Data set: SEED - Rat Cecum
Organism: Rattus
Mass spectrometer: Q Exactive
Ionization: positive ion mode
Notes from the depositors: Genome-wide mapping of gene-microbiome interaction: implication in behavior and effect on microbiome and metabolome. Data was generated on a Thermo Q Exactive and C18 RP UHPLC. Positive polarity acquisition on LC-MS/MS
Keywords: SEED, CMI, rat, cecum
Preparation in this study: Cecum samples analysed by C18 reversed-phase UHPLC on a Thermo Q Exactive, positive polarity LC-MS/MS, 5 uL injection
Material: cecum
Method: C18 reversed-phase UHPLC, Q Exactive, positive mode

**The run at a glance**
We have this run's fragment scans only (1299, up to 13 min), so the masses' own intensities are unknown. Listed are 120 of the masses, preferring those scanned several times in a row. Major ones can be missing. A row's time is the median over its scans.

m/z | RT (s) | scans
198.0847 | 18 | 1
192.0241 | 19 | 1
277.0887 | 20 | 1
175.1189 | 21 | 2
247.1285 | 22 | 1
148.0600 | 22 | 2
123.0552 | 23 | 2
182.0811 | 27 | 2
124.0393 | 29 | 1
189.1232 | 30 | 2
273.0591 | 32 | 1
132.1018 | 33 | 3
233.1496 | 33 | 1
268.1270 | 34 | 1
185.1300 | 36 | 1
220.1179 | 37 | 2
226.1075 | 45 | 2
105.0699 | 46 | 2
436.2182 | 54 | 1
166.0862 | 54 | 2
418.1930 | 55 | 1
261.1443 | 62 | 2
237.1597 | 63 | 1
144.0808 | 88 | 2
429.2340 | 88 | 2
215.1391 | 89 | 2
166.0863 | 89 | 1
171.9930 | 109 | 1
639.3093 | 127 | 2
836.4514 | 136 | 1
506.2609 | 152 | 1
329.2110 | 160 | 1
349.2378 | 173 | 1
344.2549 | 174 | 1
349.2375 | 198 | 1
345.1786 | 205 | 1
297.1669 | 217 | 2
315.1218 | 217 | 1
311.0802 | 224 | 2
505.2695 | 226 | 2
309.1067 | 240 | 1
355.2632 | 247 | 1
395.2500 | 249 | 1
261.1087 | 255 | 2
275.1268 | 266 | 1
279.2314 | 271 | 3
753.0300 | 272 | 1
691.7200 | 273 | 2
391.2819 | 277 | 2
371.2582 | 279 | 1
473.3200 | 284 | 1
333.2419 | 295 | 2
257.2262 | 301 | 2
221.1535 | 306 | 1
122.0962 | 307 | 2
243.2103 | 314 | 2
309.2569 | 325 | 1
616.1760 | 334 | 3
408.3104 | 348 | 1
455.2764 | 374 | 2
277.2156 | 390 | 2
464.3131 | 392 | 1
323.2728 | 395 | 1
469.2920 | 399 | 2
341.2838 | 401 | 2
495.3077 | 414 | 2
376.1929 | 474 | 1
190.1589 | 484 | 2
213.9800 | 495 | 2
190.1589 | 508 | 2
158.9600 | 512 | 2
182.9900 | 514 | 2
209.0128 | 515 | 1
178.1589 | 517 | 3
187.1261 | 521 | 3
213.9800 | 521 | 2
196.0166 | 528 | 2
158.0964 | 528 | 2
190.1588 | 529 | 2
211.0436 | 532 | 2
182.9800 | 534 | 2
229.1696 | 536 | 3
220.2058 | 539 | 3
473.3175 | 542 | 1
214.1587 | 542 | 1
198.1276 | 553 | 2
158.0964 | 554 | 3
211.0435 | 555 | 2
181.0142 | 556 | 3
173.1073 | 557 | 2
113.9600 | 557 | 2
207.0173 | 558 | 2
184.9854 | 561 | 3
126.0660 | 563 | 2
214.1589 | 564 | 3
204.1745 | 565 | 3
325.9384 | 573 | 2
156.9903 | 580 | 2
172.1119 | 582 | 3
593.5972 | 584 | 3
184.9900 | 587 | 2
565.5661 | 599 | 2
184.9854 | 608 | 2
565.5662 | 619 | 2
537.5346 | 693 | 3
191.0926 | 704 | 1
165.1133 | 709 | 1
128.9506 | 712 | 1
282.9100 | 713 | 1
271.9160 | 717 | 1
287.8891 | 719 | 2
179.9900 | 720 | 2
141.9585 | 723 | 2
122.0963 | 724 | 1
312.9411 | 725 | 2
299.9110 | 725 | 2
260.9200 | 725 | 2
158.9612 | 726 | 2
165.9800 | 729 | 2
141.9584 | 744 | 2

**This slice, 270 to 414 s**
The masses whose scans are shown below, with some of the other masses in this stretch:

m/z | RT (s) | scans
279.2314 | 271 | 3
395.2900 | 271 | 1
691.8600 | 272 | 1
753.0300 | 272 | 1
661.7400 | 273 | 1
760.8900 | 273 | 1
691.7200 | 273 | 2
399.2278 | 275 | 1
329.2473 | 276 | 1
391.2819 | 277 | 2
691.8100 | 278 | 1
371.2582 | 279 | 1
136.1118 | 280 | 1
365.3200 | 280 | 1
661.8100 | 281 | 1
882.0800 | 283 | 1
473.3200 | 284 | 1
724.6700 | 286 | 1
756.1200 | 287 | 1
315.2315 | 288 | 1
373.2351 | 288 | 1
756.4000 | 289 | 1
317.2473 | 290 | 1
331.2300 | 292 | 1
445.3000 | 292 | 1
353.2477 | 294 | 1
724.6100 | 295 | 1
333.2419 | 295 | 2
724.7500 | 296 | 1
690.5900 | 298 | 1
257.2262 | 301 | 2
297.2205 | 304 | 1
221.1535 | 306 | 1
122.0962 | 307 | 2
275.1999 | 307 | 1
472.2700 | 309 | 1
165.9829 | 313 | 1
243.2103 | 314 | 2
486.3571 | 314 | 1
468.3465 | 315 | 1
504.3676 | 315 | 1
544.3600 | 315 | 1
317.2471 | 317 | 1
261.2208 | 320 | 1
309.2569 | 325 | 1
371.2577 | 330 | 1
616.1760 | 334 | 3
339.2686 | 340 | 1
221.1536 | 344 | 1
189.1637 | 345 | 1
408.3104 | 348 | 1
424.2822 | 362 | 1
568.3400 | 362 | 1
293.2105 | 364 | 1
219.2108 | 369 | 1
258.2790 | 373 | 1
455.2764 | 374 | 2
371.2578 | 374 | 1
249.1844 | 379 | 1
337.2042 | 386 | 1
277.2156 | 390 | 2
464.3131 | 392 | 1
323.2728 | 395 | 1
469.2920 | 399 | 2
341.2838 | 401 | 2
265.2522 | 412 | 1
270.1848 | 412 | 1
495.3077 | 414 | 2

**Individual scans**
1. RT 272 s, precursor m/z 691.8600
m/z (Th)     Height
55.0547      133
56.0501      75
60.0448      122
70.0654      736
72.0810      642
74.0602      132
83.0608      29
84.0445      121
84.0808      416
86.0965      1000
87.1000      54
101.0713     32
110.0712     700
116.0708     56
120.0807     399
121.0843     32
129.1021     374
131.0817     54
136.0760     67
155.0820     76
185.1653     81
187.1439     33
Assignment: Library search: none. No formula scored well. Low-mass fragments fit 155.0820 C7H11N2O2+, 136.0760 C8H10NO+, 131.0817 C5H11N2O2+, 129.1021 C6H13N2O+, 120.0807 C8H10N+, 116.0708 C5H10NO2+, 110.0712 C5H8N3+, 86.0965 C5H12N+, 84.0808 C5H10N+, 84.0445 C4H6NO+, 74.0602 C3H8NO+, 72.0810 C4H10N+, 70.0654 C4H8N+, 60.0448 C2H6NO+, 55.0547 C4H7+. Possible markers: 120.0807 (phenylalanine immonium), 110.0712 (histidine immonium), 86.0965 (leucine or isoleucine immonium).

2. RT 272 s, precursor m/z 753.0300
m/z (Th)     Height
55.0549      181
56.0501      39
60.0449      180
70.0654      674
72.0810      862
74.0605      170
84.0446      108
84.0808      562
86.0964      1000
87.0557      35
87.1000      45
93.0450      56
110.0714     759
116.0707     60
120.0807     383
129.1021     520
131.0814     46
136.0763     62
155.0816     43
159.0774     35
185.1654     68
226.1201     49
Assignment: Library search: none. No formula scored well. Low-mass fragments fit 129.1021 C6H13N2O+, 120.0807 C8H10N+, 116.0707 C5H10NO2+, 110.0714 C5H8N3+, 93.0450 C5H5N2+, 86.0964 C5H12N+, 84.0808 C5H10N+, 84.0446 C4H6NO+, 74.0605 C3H8NO+, 72.0810 C4H10N+, 70.0654 C4H8N+, 60.0449 C2H6NO+. Possible markers: 120.0807 (phenylalanine immonium), 110.0714 (histidine immonium), 86.0964 (leucine or isoleucine immonium).

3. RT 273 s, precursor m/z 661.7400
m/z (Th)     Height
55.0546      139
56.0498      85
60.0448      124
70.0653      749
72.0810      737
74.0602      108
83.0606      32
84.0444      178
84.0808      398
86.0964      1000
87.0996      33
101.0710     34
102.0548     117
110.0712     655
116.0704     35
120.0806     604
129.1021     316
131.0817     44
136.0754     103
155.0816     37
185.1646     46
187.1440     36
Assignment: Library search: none. No formula scored well. Low-mass fragments fit 136.0754 C8H10NO+, 129.1021 C6H13N2O+, 120.0806 C8H10N+, 110.0712 C5H8N3+, 102.0548 C4H8NO2+, 86.0964 C5H12N+, 84.0808 C5H10N+, 84.0444 C4H6NO+, 74.0602 C3H8NO+, 72.0810 C4H10N+, 70.0653 C4H8N+, 60.0448 C2H6NO+, 56.0498 C3H6N+, 55.0546 C4H7+. Possible markers: 120.0806 (phenylalanine immonium), 110.0712 (histidine immonium), 86.0964 (leucine or isoleucine immonium).

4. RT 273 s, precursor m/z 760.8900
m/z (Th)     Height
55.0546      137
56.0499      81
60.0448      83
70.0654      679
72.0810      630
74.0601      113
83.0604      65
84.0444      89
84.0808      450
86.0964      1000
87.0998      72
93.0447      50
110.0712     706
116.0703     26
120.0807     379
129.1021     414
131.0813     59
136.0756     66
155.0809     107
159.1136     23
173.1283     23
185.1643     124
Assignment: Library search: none. No formula scored well. Low-mass fragments fit 136.0756 C8H10NO+, 131.0813 C5H11N2O2+, 129.1021 C6H13N2O+, 120.0807 C8H10N+, 110.0712 C5H8N3+, 86.0964 C5H12N+, 84.0808 C5H10N+, 84.0444 C4H6NO+, 83.0604 C4H7N2+, 74.0601 C3H8NO+, 72.0810 C4H10N+, 70.0654 C4H8N+, 60.0448 C2H6NO+, 56.0499 C3H6N+, 55.0546 C4H7+. Possible markers: 120.0807 (phenylalanine immonium), 110.0712 (histidine immonium), 86.0964 (leucine or isoleucine immonium).

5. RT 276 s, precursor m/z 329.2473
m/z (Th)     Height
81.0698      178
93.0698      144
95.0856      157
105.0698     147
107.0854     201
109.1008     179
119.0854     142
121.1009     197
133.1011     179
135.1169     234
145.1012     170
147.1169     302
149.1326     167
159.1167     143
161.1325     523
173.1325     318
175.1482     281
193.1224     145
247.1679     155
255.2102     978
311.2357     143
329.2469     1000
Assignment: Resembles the [M+H-H2O]+ spectrum of Androsterone (CC12CCC3C(CCC4CC(O)CCC43C)C1CCC2=O, m/z 273.2213); the precursor differs by +C3H4O. Ion formula C22H33O2+. The scaffold is a hypothesis.
Peaks: 81.0698 C6H9+ | 93.0698 C7H9+ | 95.0856 C7H11+ | 105.0698 C8H9+ | 107.0854 C8H11+ | 109.1008 C8H13+ | 119.0854 C9H11+ | 121.1009 C9H13+ | 133.1011 C10H13+ (loss of C12H20O2) | 135.1169 C10H15+ (loss of C12H18O2) | 145.1012 C11H13+ (loss of C11H20O2) | 147.1169 C11H15+ (loss of C11H18O2) | 149.1326 C11H17+ (loss of C11H16O2) | 159.1167 C12H15+ (loss of C10H18O2) | 161.1325 C12H17+ (loss of C10H16O2) | 173.1325 C13H17+ (loss of C9H16O2) | 175.1482 C13H19+ (loss of C9H14O2) | 193.1224 C12H17O2+ (loss of C10H16) | 255.2102 C19H27+ (loss of C3H6O2) | 311.2357 C22H31O+ (loss of H2O) | 329.2469 C22H33O2+ (precursor)

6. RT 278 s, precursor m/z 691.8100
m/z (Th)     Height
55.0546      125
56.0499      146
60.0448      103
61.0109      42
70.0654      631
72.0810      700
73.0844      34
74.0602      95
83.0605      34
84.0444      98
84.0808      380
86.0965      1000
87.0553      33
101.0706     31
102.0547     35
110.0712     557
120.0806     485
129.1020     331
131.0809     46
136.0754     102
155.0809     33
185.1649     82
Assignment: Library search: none. No formula scored well. Low-mass fragments fit 136.0754 C8H10NO+, 129.1020 C6H13N2O+, 120.0806 C8H10N+, 110.0712 C5H8N3+, 86.0965 C5H12N+, 84.0808 C5H10N+, 84.0444 C4H6NO+, 74.0602 C3H8NO+, 72.0810 C4H10N+, 70.0654 C4H8N+, 60.0448 C2H6NO+, 56.0499 C3H6N+, 55.0546 C4H7+. Possible markers: 120.0806 (phenylalanine immonium), 110.0712 (histidine immonium), 86.0965 (leucine or isoleucine immonium).

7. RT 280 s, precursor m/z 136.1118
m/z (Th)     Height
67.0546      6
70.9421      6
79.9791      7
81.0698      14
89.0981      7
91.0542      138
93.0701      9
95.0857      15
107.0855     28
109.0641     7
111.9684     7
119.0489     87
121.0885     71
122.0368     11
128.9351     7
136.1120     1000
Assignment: Ion formula C9H14N+; adduct and structure open. (p = 1.00).
Peaks: 67.0546 C5H7+ (loss of C4H7N) | 81.0698 C6H9+ (loss of C3H5N) | 91.0542 C7H7+ (loss of C2H7N) | 93.0701 C7H9+ (loss of C2H5N) | 95.0857 C7H11+ (loss of C2H3N) | 107.0855 C8H11+ (loss of CH3N) | 121.0885 C8H11N+• | 136.1120 C9H14N+ (precursor)

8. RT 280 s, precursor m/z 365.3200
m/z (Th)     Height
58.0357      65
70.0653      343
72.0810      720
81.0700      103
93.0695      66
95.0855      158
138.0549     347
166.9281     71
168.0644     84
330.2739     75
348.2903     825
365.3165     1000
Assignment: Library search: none. No formula scored well. Low-mass fragments fit 138.0549 C7H8NO2+, 95.0855 C7H11+, 93.0695 C7H9+, 81.0700 C6H9+, 72.0810 C4H10N+, 70.0653 C4H8N+. Possible markers: 70.0653 (proline immonium).

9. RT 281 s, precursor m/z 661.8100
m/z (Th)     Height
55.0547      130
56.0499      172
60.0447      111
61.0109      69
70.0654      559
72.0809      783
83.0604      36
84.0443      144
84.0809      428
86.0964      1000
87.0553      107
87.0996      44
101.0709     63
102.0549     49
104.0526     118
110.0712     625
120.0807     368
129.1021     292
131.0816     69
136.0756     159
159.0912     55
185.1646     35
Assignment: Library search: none. No formula scored well. Low-mass fragments fit 159.0912 C10H11N2+, 136.0756 C8H10NO+, 131.0816 C5H11N2O2+, 129.1021 C6H13N2O+, 120.0807 C8H10N+, 110.0712 C5H8N3+, 101.0709 C4H9N2O+, 87.0553 C3H7N2O+, 86.0964 C5H12N+, 84.0809 C5H10N+, 84.0443 C4H6NO+, 72.0809 C4H10N+, 70.0654 C4H8N+, 60.0447 C2H6NO+, 56.0499 C3H6N+, 55.0547 C4H7+. Possible markers: 136.0756 (tyrosine immonium), 120.0807 (phenylalanine immonium), 110.0712 (histidine immonium).

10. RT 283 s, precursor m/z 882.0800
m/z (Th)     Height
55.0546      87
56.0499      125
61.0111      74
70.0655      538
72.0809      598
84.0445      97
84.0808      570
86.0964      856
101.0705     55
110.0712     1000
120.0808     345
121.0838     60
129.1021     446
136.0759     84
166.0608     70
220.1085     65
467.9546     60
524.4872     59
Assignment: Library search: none. No formula scored well. Low-mass fragments fit 136.0759 C8H10NO+, 129.1021 C6H13N2O+, 120.0808 C8H10N+, 110.0712 C5H8N3+, 101.0705 C4H9N2O+, 86.0964 C5H12N+, 84.0808 C5H10N+, 84.0445 C4H6NO+, 72.0809 C4H10N+, 70.0655 C4H8N+, 56.0499 C3H6N+, 55.0546 C4H7+. Possible markers: 120.0808 (phenylalanine immonium), 110.0712 (histidine immonium), 86.0964 (leucine or isoleucine immonium).

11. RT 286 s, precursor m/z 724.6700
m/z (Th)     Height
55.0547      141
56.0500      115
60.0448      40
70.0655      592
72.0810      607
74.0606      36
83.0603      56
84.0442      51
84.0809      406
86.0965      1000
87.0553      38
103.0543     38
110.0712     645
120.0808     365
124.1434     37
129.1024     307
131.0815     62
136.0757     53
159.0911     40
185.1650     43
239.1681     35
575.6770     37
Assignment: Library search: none. Candidate ion formulas, none certain: C47H86N3O2+ 0.11. Low-mass fragments fit 136.0757 C8H10NO+, 131.0815 C5H11N2O2+, 129.1024 C6H13N2O+, 120.0808 C8H10N+, 110.0712 C5H8N3+, 86.0965 C5H12N+, 84.0809 C5H10N+, 84.0442 C4H6NO+, 83.0603 C4H7N2+, 72.0810 C4H10N+, 70.0655 C4H8N+, 56.0500 C3H6N+, 55.0547 C4H7+. Possible markers: 120.0808 (phenylalanine immonium), 110.0712 (histidine immonium), 86.0965 (leucine or isoleucine immonium).

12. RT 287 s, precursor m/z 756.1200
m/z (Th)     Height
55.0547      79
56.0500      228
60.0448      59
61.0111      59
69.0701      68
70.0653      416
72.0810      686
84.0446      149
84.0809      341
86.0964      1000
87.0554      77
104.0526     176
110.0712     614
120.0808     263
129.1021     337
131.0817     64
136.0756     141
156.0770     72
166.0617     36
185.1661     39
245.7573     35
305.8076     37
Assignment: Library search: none. No formula scored well. Low-mass fragments fit 156.0770 C6H10N3O2+, 136.0756 C8H10NO+, 131.0817 C5H11N2O2+, 129.1021 C6H13N2O+, 120.0808 C8H10N+, 110.0712 C5H8N3+, 87.0554 C3H7N2O+, 86.0964 C5H12N+, 84.0809 C5H10N+, 84.0446 C4H6NO+, 72.0810 C4H10N+, 70.0653 C4H8N+, 69.0701 C5H9+, 60.0448 C2H6NO+, 56.0500 C3H6N+, 55.0547 C4H7+. Possible markers: 120.0808 (phenylalanine immonium), 110.0712 (histidine immonium), 86.0964 (leucine or isoleucine immonium).

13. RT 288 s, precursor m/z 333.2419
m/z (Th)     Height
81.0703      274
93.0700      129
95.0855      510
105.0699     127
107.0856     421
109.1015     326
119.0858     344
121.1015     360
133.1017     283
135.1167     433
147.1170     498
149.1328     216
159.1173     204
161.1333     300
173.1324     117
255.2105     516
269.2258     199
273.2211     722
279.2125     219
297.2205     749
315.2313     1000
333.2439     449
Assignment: Ion C21H33O3+, likely [M+H]+ of C21H32O3; structure open. (p = 0.86).
Peaks: 81.0703 C6H9+ | 93.0700 C7H9+ | 95.0855 C7H11+ | 105.0699 C8H9+ | 107.0856 C8H11+ | 109.1015 C8H13+ | 119.0858 C9H11+ | 121.1015 C9H13+ | 133.1017 C10H13+ | 135.1167 C10H15+ (loss of C11H18O3) | 147.1170 C11H15+ (loss of C10H18O3) | 149.1328 C11H17+ (loss of C10H16O3) | 159.1173 C12H15+ (loss of C9H18O3) | 161.1333 C12H17+ (loss of C9H16O3) | 173.1324 C13H17+ (loss of C8H16O3) | 255.2105 C19H27+ (loss of C2H6O3) | 269.2258 C20H29+ (loss of CH2O2 + H2O) | 273.2211 C19H29O+ (loss of C2H4O2) | 297.2205 C21H29O+ (loss of 2 H2O) | 315.2313 C21H31O2+ (loss of H2O) | 333.2439 C21H33O3+ (precursor)
Structure candidates for C21H32O3 [M+H]+, most likely first: Alfaxalone, CC(=O)C1CCC2C3CCC4CC(O)CCC4(C)C3C(=O)CC12C (24%) | CC(=O)C1CCC2C3CCC4CCC(O)CC4(C)C3C(=O)CC12C (6%) | CC(=O)C1CCC2C3CCC4CCCC(O)C4(C)C3C(=O)CC12C (5%) | CC(=O)C1CCC2C3CCC4CC(O)C(=O)CC4(C)C3CCC12C (5%) | CC(=O)C1CCC2(C)C(CCC3C4CCC(=O)OC4(C)CCC32)C1 (in silico) (3%) | something else (57%)

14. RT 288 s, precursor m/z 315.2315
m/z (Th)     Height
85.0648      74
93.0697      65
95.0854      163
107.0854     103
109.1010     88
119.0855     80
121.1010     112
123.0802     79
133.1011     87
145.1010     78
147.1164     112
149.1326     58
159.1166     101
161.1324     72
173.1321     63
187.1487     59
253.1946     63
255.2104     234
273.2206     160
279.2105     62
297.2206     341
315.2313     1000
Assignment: Ion formula C21H31O2+; adduct and structure open. (p = 1.00).
Peaks: 85.0648 C5H9O+ | 93.0697 C7H9+ | 95.0854 C7H11+ | 107.0854 C8H11+ | 109.1010 C8H13+ | 119.0855 C9H11+ (loss of C12H20O2) | 121.1010 C9H13+ (loss of C12H18O2) | 123.0802 C8H11O+ (loss of C13H20O) | 133.1011 C10H13+ (loss of C11H18O2) | 145.1010 C11H13+ (loss of C10H18O2) | 147.1164 C11H15+ (loss of C10H16O2) | 149.1326 C11H17+ (loss of C10H14O2) | 159.1166 C12H15+ (loss of C9H16O2) | 161.1324 C12H17+ (loss of C9H14O2) | 173.1321 C13H17+ (loss of C8H14O2) | 187.1487 C14H19+ (loss of C7H12O2) | 253.1946 C19H25+ (loss of C2H6O2) | 255.2104 C19H27+ (loss of C2H4O2) | 273.2206 C19H29O+ (loss of C2H2O) | 279.2105 C21H27+ (loss of 2 H2O) | 297.2206 C21H29O+ (loss of H2O) | 315.2313 C21H31O2+ (precursor)

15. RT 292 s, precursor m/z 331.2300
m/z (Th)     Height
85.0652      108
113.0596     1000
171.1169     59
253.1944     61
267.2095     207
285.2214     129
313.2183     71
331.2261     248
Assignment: Precursor ion composition C18H35O3S+; no structure assigned.
Peaks: 85.0652 C5H9O+ | 113.0596 C6H9O2+ | 171.1169 C13H15+ | 313.2183 C18H33O2S+ (loss of H2O) | 331.2261 C18H35O3S+ (precursor)

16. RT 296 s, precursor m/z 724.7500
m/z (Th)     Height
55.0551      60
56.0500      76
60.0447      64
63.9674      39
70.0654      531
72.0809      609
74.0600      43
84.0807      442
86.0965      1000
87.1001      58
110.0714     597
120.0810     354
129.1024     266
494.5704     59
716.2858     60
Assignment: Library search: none. No formula scored well. Low-mass fragments fit 129.1024 C6H13N2O+, 120.0810 C8H10N+, 110.0714 C5H8N3+, 86.0965 C5H12N+, 84.0807 C5H10N+, 72.0809 C4H10N+, 70.0654 C4H8N+, 60.0447 C2H6NO+, 56.0500 C3H6N+. Possible markers: 120.0810 (phenylalanine immonium), 110.0714 (histidine immonium), 86.0965 (leucine or isoleucine immonium).

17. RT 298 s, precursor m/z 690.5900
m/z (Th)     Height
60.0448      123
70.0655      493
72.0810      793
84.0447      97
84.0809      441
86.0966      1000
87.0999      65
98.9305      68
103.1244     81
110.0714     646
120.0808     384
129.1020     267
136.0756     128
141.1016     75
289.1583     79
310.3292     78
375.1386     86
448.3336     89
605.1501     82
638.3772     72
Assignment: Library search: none. No formula scored well. Low-mass fragments fit 136.0756 C8H10NO+, 129.1020 C6H13N2O+, 120.0808 C8H10N+, 110.0714 C5H8N3+, 86.0966 C5H12N+, 84.0809 C5H10N+, 84.0447 C4H6NO+, 72.0810 C4H10N+, 70.0655 C4H8N+, 60.0448 C2H6NO+. Possible markers: 120.0808 (phenylalanine immonium), 110.0714 (histidine immonium), 86.0966 (leucine or isoleucine immonium).

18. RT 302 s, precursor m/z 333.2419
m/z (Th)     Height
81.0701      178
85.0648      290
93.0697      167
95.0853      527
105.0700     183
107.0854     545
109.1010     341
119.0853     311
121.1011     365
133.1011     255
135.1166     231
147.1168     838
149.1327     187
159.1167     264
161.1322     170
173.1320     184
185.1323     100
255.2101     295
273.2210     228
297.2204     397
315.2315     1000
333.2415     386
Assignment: Ion C21H33O3+, likely [M+H]+ of C21H32O3; structure open. (p = 0.87).
Peaks: 81.0701 C6H9+ | 85.0648 C5H9O+ | 93.0697 C7H9+ | 95.0853 C7H11+ | 105.0700 C8H9+ | 107.0854 C8H11+ | 109.1010 C8H13+ | 119.0853 C9H11+ | 121.1011 C9H13+ | 133.1011 C10H13+ | 135.1166 C10H15+ (loss of C11H18O3) | 147.1168 C11H15+ (loss of C10H18O3) | 149.1327 C11H17+ (loss of C10H16O3) | 159.1167 C12H15+ (loss of C9H18O3) | 161.1322 C12H17+ (loss of C9H16O3) | 173.1320 C13H17+ (loss of C8H16O3) | 185.1323 C14H17+ (loss of C7H16O3) | 255.2101 C19H27+ (loss of C2H6O3) | 273.2210 C19H29O+ (loss of C2H4O2) | 297.2204 C21H29O+ (loss of 2 H2O) | 315.2315 C21H31O2+ (loss of H2O) | 333.2415 C21H33O3+ (precursor)
Structure candidates for C21H32O3 [M+H]+, most likely first: Alfaxalone, CC(=O)C1CCC2C3CCC4CC(O)CCC4(C)C3C(=O)CC12C (24%) | CC(=O)C1CCC2C3CCC4CCC(O)CC4(C)C3C(=O)CC12C (6%) | CC(=O)C1CCC2C3CCC4CCCC(O)C4(C)C3C(=O)CC12C (5%) | CC(=O)C1CCC2C3CCC4CC(O)C(=O)CC4(C)C3CCC12C (5%) | CC(=O)C1CCC2(C)C(CCC3C4CCC(=O)OC4(C)CCC32)C1 (in silico) (3%) | something else (57%)

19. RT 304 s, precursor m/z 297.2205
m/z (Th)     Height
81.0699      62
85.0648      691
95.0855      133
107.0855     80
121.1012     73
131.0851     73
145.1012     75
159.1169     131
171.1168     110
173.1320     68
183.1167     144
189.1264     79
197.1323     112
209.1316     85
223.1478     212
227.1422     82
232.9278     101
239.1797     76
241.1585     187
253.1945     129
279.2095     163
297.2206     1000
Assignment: Ion formula C21H29O+; adduct and structure open. (p = 0.96).
Peaks: 81.0699 C6H9+ | 85.0648 C5H9O+ | 95.0855 C7H11+ | 107.0855 C8H11+ (loss of C13H18O) | 121.1012 C9H13+ (loss of C12H16O) | 131.0851 C10H11+ (loss of C11H18O) | 145.1012 C11H13+ (loss of C10H16O) | 159.1169 C12H15+ (loss of C9H14O) | 171.1168 C13H15+ (loss of C8H14O) | 173.1320 C13H17+ (loss of C8H12O) | 183.1167 C14H15+ (loss of C7H14O) | 189.1264 C13H17O+ (loss of C8H12) | 197.1323 C15H17+ (loss of C6H12O) | 209.1316 C16H17+ (loss of C5H12O) | 223.1478 C17H19+ (loss of C4H10O) | 227.1422 C16H19O+ (loss of C5H10) | 239.1797 C18H23+ (loss of C3H6O) | 241.1585 C17H21O+ (loss of C4H8) | 253.1945 C19H25+ (loss of C2H4O) | 279.2095 C21H27+ (loss of H2O) | 297.2206 C21H29O+ (precursor)

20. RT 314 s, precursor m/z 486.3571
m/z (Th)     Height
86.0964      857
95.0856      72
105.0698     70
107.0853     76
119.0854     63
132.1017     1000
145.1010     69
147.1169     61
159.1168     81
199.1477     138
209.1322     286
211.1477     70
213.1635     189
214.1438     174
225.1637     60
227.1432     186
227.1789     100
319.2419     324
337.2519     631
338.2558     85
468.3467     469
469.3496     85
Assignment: [M+H-2H2O]+ of C30H51NO6; probably Leucocholic acid, CC(C)CC(NC(=O)CCC(C)C1CCC2C3C(O)CC4CC(O)CCC4(C)C3CC(O)C12C)C(=O)O or a near isomer. (p = 0.86).
Peaks: 86.0964 C5H12N+ | 95.0856 C7H11+ | 105.0698 C8H9+ | 107.0853 C8H11+ | 119.0854 C9H11+ | 132.1017 C6H14NO2+ | 145.1010 C11H13+ | 147.1169 C11H15+ | 159.1168 C12H15+ | 199.1477 C15H19+ | 209.1322 C16H17+ | 211.1477 C16H19+ | 213.1635 C16H21+ | 214.1438 C11H20NO3+ | 225.1637 C17H21+ | 227.1432 C16H19O+ | 227.1789 C17H23+ | 337.2519 C24H33O+ (loss of C6H15NO3) | 468.3467 C30H46NO3+ (loss of H2O)
Structure candidates for C30H51NO6 [M+H-2H2O]+, most likely first: Leucocholic acid, CC(C)CC(NC(=O)CCC(C)C1CCC2C3C(O)CC4CC(O)CCC4(C)C3CC(O)C12C)C(=O)O (47%) | Ile-CA, CCC(C)C(NC(=O)CCC(C)C1CCC2C3C(O)CC4CC(O)CCC4(C)C3CC(O)C12C)C(=O)O (21%) | something else (32%)

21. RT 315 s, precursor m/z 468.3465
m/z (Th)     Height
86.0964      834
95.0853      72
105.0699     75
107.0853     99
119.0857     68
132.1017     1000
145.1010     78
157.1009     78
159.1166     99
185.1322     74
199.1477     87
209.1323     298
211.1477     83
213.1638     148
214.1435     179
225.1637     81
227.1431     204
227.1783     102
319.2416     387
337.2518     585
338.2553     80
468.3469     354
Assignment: Level 3: related to the [M+H-2H2O]+ ion of Ile-DCA, CCC(C)C(NC(=O)CCC(C)C1CCC2C3CCC4CC(O)CCC4(C)C3CC(O)C12C)C(=O)O, with -H2 (-2.0157 Da). Ion formula C30H46NO3+. The formula is firmer than the structure.
Peaks: 86.0964 C5H12N+ | 95.0853 C7H11+ | 105.0699 C8H9+ | 107.0853 C8H11+ | 119.0857 C9H11+ | 132.1017 C6H14NO2+ | 145.1010 C11H13+ | 157.1009 C12H13+ | 159.1166 C12H15+ | 185.1322 C14H17+ | 199.1477 C15H19+ | 209.1323 C16H17+ | 211.1477 C16H19+ | 213.1638 C16H21+ | 214.1435 C11H20NO3+ | 225.1637 C17H21+ | 227.1431 C16H19O+ | 227.1783 C17H23+ | 319.2416 C24H31+ (loss of C6H15NO3) | 337.2518 C24H33O+ (loss of C6H13NO2) | 468.3469 C30H46NO3+ (precursor)

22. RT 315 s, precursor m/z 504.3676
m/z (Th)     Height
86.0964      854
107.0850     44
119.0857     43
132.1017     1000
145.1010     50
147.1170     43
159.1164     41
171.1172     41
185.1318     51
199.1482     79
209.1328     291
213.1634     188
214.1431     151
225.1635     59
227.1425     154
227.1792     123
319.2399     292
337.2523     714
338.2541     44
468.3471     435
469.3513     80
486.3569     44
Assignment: Appears at about the same time as scan 20, and together they fit one molecule, C30H51NO6, as [M+H-2H2O]+ there and [M+H-H2O]+ here. [M+H-H2O]+ of C30H51NO6; probably Leucocholic acid, CC(C)CC(NC(=O)CCC(C)C1CCC2C3C(O)CC4CC(O)CCC4(C)C3CC(O)C12C)C(=O)O or a near isomer. (p = 0.74).
Peaks: 86.0964 C5H12N+ | 107.0850 C8H11+ | 119.0857 C9H11+ | 132.1017 C6H14NO2+ | 145.1010 C11H13+ | 147.1170 C11H15+ | 159.1164 C12H15+ | 171.1172 C13H15+ | 185.1318 C14H17+ | 199.1482 C15H19+ | 209.1328 C16H17+ | 213.1634 C16H21+ | 214.1431 C11H20NO3+ | 225.1635 C17H21+ | 227.1425 C16H19O+ | 227.1792 C17H23+ | 468.3471 C30H46NO3+ (loss of 2 H2O) | 486.3569 C30H48NO4+ (loss of H2O)

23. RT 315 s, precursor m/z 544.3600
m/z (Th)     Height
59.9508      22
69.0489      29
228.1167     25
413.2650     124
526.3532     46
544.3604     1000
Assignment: [M+Na]+ of C30H51NO6; probably Ile-CA, CCC(C)C(NC(=O)CCC(C)C1CCC2C3C(O)CC4CC(O)CCC4(C)C3CC(O)C12C)C(=O)O or a near isomer. (p = 0.80).
Peaks: 413.2650 C24H38NaO4+ (loss of C6H13NO2) | 544.3604 C30H51NNaO6+ (precursor)
Structure candidates for C30H51NO6 [M+Na]+, most likely first: Ile-CA, CCC(C)C(NC(=O)CCC(C)C1CCC2C3C(O)CC4CC(O)CCC4(C)C3CC(O)C12C)C(=O)O (24%) | Leucocholic acid, CC(C)CC(NC(=O)CCC(C)C1CCC2C3C(O)CC4CC(O)CCC4(C)C3CC(O)C12C)C(=O)O (16%) | CC(CCC(=O)NCCCCCC(=O)O)C1CCC2C3C(O)CC4CC(O)CCC4(C)C3CC(O)C12C (9%) | CCC(C)C(NC(=O)CCC(C)C1CCC2C3CC(O)C4CC(O)CCC4(C)C3CC(O)C12C)C(=O)O (5%) | something else (46%)

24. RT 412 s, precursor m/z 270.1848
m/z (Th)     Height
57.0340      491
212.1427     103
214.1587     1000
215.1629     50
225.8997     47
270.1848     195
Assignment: Ion C18H24NO+, likely [M+H]+ of C18H23NO; structure open. (p = 0.96).
Peaks: 57.0340 C3H5O+ | 212.1427 C15H18N+ (loss of C3H6O) | 214.1587 C15H20N+ (loss of C3H4O) | 270.1848 C18H24NO+ (precursor)

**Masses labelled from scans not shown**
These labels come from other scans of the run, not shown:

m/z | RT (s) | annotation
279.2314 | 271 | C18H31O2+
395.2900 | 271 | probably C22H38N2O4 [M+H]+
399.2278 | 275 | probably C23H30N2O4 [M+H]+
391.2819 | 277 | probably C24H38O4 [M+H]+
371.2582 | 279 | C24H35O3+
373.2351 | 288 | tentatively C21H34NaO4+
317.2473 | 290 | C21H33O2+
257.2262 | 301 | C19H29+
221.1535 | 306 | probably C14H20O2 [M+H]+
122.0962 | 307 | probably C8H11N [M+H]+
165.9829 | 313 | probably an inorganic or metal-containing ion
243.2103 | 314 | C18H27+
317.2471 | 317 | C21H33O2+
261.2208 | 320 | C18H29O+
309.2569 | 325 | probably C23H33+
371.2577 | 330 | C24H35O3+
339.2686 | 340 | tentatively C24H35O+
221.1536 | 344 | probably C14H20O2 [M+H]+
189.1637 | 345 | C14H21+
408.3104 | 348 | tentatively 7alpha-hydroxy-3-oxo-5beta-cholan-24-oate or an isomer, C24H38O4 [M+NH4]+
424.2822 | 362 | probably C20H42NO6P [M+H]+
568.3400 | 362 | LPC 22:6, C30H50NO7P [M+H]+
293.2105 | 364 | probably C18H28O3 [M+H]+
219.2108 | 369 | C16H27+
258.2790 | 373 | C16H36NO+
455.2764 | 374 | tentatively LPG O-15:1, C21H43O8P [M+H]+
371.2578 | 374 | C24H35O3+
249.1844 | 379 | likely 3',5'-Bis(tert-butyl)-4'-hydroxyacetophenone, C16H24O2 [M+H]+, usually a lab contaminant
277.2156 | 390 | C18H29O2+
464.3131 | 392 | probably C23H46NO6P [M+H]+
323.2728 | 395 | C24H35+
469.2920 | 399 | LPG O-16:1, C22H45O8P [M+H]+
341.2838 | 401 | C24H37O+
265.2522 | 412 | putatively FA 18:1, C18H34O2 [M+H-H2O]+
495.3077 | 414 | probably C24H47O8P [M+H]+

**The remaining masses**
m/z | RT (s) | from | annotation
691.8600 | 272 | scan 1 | unlabelled
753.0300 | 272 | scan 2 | unlabelled
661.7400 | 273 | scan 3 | unlabelled
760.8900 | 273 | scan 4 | unlabelled
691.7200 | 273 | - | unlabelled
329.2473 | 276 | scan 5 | C22H33O2+
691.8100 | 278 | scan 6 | unlabelled
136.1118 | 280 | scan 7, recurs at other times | C9H14N+ (perhaps background, or a peak's tail)
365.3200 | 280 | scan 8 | unlabelled
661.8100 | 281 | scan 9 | unlabelled
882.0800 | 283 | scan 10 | unlabelled
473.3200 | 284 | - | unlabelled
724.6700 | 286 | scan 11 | unlabelled
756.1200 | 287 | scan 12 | unlabelled
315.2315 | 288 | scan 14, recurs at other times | C21H31O2+ (perhaps background, or a peak's tail)
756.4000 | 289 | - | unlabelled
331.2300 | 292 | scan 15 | C18H35O3S+
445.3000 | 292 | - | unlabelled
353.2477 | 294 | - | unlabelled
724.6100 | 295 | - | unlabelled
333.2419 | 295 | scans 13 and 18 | probably C21H32O3 [M+H]+
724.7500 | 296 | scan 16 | unlabelled
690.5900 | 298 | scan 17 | unlabelled
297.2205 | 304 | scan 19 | C21H29O+
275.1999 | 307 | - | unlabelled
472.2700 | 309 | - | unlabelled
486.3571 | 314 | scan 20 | likely Leucocholic acid or an isomer, C30H51NO6 [M+H-2H2O]+
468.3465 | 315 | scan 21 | C30H46NO3+
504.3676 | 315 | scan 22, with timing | probably [M+H-H2O]+ of the molecule that gives 486.3571 (likely Leucocholic acid or an isomer)
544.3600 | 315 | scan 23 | likely Ile-CA or an isomer, C30H51NO6 [M+Na]+
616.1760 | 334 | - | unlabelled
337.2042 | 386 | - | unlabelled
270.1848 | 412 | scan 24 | probably C18H23NO [M+H]+

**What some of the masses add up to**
- At 314 s, 2 masses probably come from one molecule, likely Leucocholic acid or an isomer (C30H51NO6): 486.3571 [M+H-2H2O]+ and 504.3676 [M+H-H2O]+.